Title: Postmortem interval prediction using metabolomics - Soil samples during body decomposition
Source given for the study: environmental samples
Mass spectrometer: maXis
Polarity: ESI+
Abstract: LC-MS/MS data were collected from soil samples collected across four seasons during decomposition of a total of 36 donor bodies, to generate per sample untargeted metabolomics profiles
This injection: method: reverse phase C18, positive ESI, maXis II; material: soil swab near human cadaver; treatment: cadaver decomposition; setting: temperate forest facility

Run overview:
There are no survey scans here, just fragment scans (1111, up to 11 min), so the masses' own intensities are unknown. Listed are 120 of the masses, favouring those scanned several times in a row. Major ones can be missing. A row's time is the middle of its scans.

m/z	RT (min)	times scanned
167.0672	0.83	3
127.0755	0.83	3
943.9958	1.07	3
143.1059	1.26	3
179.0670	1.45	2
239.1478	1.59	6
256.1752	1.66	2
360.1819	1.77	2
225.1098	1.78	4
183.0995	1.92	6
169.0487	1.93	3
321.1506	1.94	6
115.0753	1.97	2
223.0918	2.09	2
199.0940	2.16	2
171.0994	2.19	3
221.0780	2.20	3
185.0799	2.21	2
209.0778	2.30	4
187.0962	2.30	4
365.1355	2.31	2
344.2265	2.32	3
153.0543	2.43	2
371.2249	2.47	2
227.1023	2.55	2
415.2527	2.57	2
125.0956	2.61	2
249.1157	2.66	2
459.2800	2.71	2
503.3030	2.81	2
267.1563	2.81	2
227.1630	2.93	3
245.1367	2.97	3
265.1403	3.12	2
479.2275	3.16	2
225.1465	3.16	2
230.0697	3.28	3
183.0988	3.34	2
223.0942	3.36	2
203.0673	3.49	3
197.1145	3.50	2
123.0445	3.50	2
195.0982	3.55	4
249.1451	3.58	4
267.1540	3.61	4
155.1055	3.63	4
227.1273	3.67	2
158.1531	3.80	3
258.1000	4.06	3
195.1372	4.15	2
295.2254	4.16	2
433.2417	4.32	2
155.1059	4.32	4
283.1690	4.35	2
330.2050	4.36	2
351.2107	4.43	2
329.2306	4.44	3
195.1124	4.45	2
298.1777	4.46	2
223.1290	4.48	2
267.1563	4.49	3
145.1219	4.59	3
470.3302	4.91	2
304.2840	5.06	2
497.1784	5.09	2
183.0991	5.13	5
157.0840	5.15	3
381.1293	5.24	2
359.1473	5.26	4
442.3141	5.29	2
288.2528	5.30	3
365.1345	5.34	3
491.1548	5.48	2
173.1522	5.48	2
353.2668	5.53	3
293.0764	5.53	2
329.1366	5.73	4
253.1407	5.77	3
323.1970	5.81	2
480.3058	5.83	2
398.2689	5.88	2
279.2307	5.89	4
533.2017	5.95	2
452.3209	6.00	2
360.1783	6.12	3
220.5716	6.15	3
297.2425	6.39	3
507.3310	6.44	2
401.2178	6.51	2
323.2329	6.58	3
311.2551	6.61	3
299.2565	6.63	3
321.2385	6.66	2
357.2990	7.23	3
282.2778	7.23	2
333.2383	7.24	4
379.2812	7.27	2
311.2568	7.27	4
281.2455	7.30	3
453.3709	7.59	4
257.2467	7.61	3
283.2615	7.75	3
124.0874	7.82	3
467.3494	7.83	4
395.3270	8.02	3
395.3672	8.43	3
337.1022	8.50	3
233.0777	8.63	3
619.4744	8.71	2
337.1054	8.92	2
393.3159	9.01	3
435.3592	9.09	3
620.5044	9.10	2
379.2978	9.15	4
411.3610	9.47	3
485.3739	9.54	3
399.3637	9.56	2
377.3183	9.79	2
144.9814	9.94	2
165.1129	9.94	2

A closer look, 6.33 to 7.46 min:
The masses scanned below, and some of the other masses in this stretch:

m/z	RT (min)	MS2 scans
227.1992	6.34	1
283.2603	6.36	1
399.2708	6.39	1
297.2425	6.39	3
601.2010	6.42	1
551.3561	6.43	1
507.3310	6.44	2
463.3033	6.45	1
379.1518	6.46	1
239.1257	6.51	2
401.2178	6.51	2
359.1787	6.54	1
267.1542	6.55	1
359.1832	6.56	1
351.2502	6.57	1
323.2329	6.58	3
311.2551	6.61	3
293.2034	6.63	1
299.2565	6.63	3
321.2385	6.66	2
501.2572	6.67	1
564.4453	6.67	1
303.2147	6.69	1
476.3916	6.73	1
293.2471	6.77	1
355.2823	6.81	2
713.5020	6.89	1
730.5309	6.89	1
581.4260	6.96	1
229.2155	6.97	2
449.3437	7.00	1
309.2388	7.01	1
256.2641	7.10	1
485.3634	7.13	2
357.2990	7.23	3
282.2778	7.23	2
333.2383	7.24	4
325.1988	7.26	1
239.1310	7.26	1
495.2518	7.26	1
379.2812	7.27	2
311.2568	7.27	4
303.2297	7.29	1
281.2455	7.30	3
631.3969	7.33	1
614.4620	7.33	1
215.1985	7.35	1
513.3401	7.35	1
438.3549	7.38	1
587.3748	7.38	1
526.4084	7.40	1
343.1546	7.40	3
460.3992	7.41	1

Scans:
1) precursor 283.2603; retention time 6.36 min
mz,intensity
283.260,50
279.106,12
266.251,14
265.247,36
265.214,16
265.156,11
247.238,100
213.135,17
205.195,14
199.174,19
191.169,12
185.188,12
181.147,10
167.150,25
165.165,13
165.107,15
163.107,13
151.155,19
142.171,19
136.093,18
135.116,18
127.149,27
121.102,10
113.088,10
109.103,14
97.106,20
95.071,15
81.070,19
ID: Tentative composition C18H35O2+.

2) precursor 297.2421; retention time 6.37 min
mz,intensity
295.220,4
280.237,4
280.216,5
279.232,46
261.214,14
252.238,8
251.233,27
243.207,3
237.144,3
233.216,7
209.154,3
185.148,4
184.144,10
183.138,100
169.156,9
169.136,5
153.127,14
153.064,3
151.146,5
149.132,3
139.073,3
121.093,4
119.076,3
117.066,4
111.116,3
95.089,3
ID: Tentative composition C18H33O3+. Estimated probability 0.70.
Assigned peaks: 279.232 = C18H31O2+; 183.138 = C11H19O2+; 153.127 = C10H17O+

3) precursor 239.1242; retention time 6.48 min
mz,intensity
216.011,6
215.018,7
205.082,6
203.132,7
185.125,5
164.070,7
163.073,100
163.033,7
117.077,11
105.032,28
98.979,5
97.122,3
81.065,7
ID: The ion is C13H19O4+. This scan alone may not settle the call. Some main peaks are unassigned, so the spectrum may be mixed.

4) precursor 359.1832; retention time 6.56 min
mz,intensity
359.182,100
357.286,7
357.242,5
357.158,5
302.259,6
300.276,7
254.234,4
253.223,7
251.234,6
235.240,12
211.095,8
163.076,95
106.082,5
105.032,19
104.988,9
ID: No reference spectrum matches. Tentative formulas, best first: C14H32O8P+, score 0.12.

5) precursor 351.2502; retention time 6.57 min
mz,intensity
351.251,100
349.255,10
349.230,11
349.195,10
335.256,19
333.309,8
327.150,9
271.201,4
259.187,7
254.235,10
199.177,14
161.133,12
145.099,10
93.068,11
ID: The ion is C19H36NaO4+. Another ion of the same compound would help confirm this.

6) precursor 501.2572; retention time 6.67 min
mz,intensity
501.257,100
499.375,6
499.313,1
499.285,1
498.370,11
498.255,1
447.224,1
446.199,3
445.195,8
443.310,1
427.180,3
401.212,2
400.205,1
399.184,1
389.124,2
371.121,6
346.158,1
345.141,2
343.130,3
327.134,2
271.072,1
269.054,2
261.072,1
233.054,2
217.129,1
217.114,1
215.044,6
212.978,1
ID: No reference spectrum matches. No formula scored well. Losses from the precursor: 3 H2O to 447.224, C4H8 to 445.195.

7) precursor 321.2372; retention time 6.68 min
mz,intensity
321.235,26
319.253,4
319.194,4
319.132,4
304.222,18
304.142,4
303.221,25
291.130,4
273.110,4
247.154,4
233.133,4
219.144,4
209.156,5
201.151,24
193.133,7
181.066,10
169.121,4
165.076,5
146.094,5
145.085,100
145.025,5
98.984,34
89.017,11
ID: The ion is C18H34NaO3+. Another ion of the same compound would help confirm this. Estimated probability 0.91.
Assigned peaks: 201.151 = C11H21O3+; 145.085 = C7H13O3+

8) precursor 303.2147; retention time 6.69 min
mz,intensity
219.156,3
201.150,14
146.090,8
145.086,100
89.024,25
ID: Ion C16H31O5+, likely [M+H]+ of C16H30O5; structure open. Estimated probability 0.99.
Assigned peaks: 201.150 = C11H21O3+; 145.086 = C7H13O3+; 89.024 = C3H5O3+
Structure candidates for C16H30O5 [M+H]+, most likely first: dibutyl 2-butoxybutanedioate, CCCCOC(=O)CC(OCCCC)C(=O)OCCCC (0.50); bis(2-methylpropyl) 2-(2-methylpropoxy)butanedioate, CC(C)COC(=O)CC(OCC(C)C)C(=O)OCC(C)C (0.15); other (0.35)

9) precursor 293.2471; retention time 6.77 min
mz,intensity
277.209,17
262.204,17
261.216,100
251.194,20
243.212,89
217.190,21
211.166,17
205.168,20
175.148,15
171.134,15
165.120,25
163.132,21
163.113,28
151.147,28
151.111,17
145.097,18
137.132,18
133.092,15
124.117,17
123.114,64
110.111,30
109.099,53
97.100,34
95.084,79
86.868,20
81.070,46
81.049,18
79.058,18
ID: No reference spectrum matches. No formula scored well. Losses from the precursor: CH5N to 262.204. By mass alone: 97.100 C7H13+, 81.070 C6H9+.

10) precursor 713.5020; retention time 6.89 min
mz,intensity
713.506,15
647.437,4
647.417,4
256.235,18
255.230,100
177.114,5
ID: Tentatively CCCCCCCCCCCCCC(=O)OCCOCCOCCOCCOCCOCCOCCOCCOCCOCCOCCO or a related isomer (C36H72O13, [M+H]+). Estimated probability 0.69.
Assigned peaks: 713.506 = C36H73O13+ precursor; 647.437 = C34H63O11+; 255.230 = C16H31O2+; 177.114 = C8H17O4+

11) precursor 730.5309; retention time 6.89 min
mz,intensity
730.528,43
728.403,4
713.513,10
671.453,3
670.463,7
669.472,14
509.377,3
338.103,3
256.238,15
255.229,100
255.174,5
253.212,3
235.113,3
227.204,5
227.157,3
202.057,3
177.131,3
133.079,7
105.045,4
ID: Comes out with scan 10, and the two masses fit one molecule, C36H72O13, as [M+H]+ there and [M+NH4]+ here. The ion is then C36H76NO13+.
Assigned peaks: 730.528 = C36H76NO13+ precursor; 713.513 = C36H73O13+; 669.472 = C34H69O12+; 255.229 = C16H31O2+; 255.174 = C18H23O+

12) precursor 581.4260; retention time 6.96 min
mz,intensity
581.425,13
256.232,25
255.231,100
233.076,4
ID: Tentatively CCCCCCCCCCCCCC(=O)OCCOCCOCCOCCOCCOCCOCCOCCO or a related isomer (C30H60O10, [M+H]+). Estimated probability 0.65.
Assigned peaks: 581.425 = C30H61O10+ precursor; 255.231 = C16H31O2+

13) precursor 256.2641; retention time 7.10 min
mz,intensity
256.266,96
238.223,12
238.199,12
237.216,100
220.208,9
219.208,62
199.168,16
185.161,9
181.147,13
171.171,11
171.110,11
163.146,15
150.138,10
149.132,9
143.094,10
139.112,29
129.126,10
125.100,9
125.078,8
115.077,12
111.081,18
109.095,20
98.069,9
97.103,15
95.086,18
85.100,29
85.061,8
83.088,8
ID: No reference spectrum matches. No formula scored well. By mass alone: 85.100 C6H13+.

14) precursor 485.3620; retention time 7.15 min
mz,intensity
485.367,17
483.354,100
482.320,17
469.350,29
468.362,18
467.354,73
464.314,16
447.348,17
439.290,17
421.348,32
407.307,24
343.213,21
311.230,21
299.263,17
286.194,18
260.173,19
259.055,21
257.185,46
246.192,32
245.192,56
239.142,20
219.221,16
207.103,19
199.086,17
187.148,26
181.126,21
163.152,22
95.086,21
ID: Tentative composition C31H49O4+. Some main peaks are unassigned, so the spectrum may be mixed.

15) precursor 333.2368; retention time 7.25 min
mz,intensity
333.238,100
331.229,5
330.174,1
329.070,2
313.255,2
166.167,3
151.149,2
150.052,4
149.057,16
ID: Tentative composition C19H34NaO3+. Another ion of the same compound would help confirm this. Estimated probability 0.79.
Assigned peaks: 333.238 = C19H34NaO3+ precursor; 151.149 = C11H19+; 149.057 = C7H10NaO2+

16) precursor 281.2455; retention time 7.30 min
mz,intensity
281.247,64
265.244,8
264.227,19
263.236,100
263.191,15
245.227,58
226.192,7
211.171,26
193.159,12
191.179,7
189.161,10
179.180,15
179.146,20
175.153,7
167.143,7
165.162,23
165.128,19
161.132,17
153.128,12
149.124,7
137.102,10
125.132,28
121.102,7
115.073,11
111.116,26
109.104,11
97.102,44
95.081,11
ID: The ion is C18H33O2+. Estimated probability 1.00.
Assigned peaks: 281.247 = C18H33O2+ precursor; 263.236 = C18H31O+; 245.227 = C18H29+; 211.171 = C13H23O2+; 193.159 = C13H21O+; 191.179 = C14H23+; 179.180 = C13H23+; 167.143 = C11H19O+; 165.162 = C12H21+; 165.128 = C11H17O+; 153.128 = C10H17O+; 125.132 = C9H17+; 121.102 = C9H13+; 115.073 = C6H11O2+; 111.116 = C8H15+; 97.102 = C7H13+

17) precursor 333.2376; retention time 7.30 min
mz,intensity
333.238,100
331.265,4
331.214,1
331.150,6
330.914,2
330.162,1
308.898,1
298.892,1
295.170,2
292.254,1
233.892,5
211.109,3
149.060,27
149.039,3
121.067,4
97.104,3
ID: Tentative composition C21H33O3+. This scan alone may not settle the call. Estimated probability 0.71.
Assigned peaks: 333.238 = C21H33O3+ precursor; 149.060 = C9H9O2+

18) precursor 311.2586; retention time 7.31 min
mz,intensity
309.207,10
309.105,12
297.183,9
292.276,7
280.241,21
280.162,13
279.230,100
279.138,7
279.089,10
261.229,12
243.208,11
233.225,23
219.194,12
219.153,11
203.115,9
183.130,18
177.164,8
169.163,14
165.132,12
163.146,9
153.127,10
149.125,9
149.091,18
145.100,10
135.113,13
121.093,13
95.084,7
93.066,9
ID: Tentative composition C19H35O3+. Estimated probability 0.54.
Assigned peaks: 279.230 = C18H31O2+; 243.208 = C18H27+; 233.225 = C17H29+; 219.194 = C12H27O3+; 177.164 = C13H21+; 163.146 = C12H19+; 153.127 = C10H17O+; 145.100 = C11H13+; 95.084 = C7H11+
Structure candidates for C19H34O3 [M+H]+, most likely first: 3-oxo-2-pentylcyclopentane-1-octanoic acid methyl ester, CCCCCC1C(=O)CCC1CCCCCCCC(=O)OC (0.20); methyl 7-(2-hexyl-5-oxocyclopentyl)heptanoate, CCCCCCC1CCC(=O)C1CCCCCCC(=O)OC (0.06); other (0.74)

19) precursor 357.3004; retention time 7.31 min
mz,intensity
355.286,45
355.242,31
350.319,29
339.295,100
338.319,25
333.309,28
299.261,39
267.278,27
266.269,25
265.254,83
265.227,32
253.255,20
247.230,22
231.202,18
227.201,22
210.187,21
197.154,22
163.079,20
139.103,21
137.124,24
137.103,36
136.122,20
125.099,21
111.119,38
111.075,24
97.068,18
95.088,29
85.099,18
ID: Tentative composition C21H41O4+. Some main peaks are unassigned, so the spectrum may be mixed.

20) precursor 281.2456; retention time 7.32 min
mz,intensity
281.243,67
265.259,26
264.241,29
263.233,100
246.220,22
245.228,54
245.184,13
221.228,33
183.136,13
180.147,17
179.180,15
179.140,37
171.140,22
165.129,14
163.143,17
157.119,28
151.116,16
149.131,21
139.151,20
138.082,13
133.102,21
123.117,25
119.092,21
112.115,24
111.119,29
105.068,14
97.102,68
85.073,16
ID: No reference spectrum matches. No formula scored well. Losses from the precursor: C2H4O2 to 221.228. By mass alone: 97.102 C7H13+.

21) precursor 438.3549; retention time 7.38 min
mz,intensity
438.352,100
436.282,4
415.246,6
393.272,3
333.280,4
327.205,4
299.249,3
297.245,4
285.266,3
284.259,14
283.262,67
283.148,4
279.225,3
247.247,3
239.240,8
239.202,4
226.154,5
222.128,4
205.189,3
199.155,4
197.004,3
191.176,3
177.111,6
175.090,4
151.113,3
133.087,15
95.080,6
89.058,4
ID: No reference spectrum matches. Tentative formulas, best first: C26H48NO4+, score 0.59. Under C26H48NO4+: assigned product ions: 333.280 C22H37O2+, 297.245 C18H33O3+, 284.259 C17H34NO2+, 283.262 C18H35O2+, 239.202 C15H27O2+, 151.113 C10H15O+.

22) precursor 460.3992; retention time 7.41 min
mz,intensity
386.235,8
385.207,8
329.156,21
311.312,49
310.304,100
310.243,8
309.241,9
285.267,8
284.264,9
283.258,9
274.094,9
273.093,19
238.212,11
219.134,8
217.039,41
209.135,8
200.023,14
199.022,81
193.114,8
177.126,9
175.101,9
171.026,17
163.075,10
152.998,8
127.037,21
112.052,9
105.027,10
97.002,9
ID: The ion is C26H54NO5+. This scan alone may not settle the call. Some main peaks are unassigned, so the spectrum may be mixed.

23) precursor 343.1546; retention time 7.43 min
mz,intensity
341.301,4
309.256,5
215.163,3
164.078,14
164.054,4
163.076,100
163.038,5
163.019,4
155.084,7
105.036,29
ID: [M+H]+ of C20H22O5; probably Di(propylene glycol) dibenzoate, CC(COCC(C)OC(=O)c1ccccc1)OC(=O)c1ccccc1 or a near isomer. Estimated probability 0.79. Likely class: Benzene and substituted derivatives. This scan alone may not settle the call.
Assigned peaks: 163.076 = C10H11O2+; 163.038 = C9H7O3+; 155.084 = C12H11+
Structure candidates for C20H22O5 [M+H]+, most likely first: Di(propylene glycol) dibenzoate, CC(COCC(C)OC(=O)c1ccccc1)OC(=O)c1ccccc1 (0.39); 2-(2-benzoyloxypropoxy)propyl benzoate, CC(COC(=O)c1ccccc1)OCC(C)OC(=O)c1ccccc1 (0.09); 3-(3-benzoyloxypropoxy)propyl benzoate, O=C(OCCCOCCCOC(=O)c1ccccc1)c1ccccc1 (0.08); 2-(1-benzoyloxypropan-2-yloxy)propyl benzoate, CC(COC(=O)c1ccccc1)OC(C)COC(=O)c1ccccc1 (0.07); other (0.37)

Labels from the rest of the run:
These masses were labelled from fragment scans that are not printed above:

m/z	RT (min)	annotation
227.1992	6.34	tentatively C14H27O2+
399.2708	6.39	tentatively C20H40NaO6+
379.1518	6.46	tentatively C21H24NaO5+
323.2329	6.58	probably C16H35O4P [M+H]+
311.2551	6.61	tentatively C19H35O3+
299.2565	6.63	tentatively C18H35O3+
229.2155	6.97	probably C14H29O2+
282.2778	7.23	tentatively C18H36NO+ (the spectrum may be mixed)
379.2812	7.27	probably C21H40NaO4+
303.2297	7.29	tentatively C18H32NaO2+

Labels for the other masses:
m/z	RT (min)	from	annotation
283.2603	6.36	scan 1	tentatively C18H35O2+
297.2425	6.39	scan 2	tentatively C18H33O3+
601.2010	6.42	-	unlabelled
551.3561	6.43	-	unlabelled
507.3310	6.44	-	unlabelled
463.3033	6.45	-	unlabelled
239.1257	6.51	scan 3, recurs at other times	probably C13H19O4+ (the spectrum may be mixed) (perhaps background, or a peak's tail)
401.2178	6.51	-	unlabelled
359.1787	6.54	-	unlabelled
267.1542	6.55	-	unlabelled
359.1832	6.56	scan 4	unlabelled
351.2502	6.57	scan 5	probably C19H36NaO4+
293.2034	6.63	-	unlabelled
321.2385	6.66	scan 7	probably C18H34NaO3+
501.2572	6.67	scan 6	unlabelled
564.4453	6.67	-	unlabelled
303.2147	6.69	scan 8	probably C16H30O5 [M+H]+
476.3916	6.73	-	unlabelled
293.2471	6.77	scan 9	unlabelled
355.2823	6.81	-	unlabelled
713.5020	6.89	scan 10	tentatively CCCCCCCCCCCCCC(=O)OCCOCCOCCOCCOCCOCCOCCOCCOCCOCCOCCO or an isomer, C36H72O13 [M+H]+, usually a lab contaminant
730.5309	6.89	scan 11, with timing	probably [M+NH4]+ of the molecule that gives 713.5020 (C36H72O13), usually a lab contaminant
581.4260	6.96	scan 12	tentatively CCCCCCCCCCCCCC(=O)OCCOCCOCCOCCOCCOCCOCCOCCO or an isomer, C30H60O10 [M+H]+, usually a lab contaminant
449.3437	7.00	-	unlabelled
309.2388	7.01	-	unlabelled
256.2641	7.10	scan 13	unlabelled
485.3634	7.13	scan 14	tentatively C31H49O4+ (the spectrum may be mixed)
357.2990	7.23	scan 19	tentatively C21H41O4+ (the spectrum may be mixed)
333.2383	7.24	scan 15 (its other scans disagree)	tentatively C19H34NaO3+
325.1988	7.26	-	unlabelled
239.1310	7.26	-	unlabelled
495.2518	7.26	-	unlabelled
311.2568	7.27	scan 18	tentatively C19H35O3+
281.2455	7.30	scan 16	C18H33O2+
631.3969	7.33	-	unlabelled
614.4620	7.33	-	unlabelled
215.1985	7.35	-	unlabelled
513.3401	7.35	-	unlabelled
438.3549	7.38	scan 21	unlabelled
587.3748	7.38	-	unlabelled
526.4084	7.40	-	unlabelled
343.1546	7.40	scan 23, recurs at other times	likely Di(propylene glycol) dibenzoate or an isomer, C20H22O5 [M+H]+, usually a lab contaminant (perhaps background, or a peak's tail)
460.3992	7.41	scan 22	probably C26H54NO5+ (the spectrum may be mixed)

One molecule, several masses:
- At 6.89 min, 2 masses probably come from one molecule, tentatively CCCCCCCCCCCCCC(=O)OCCOCCOCCOCCOCCOCCOCCOCCOCCOCCOCCO or an isomer (C36H72O13), usually a lab contaminant: 713.5020 [M+H]+ and 730.5309 [M+NH4]+.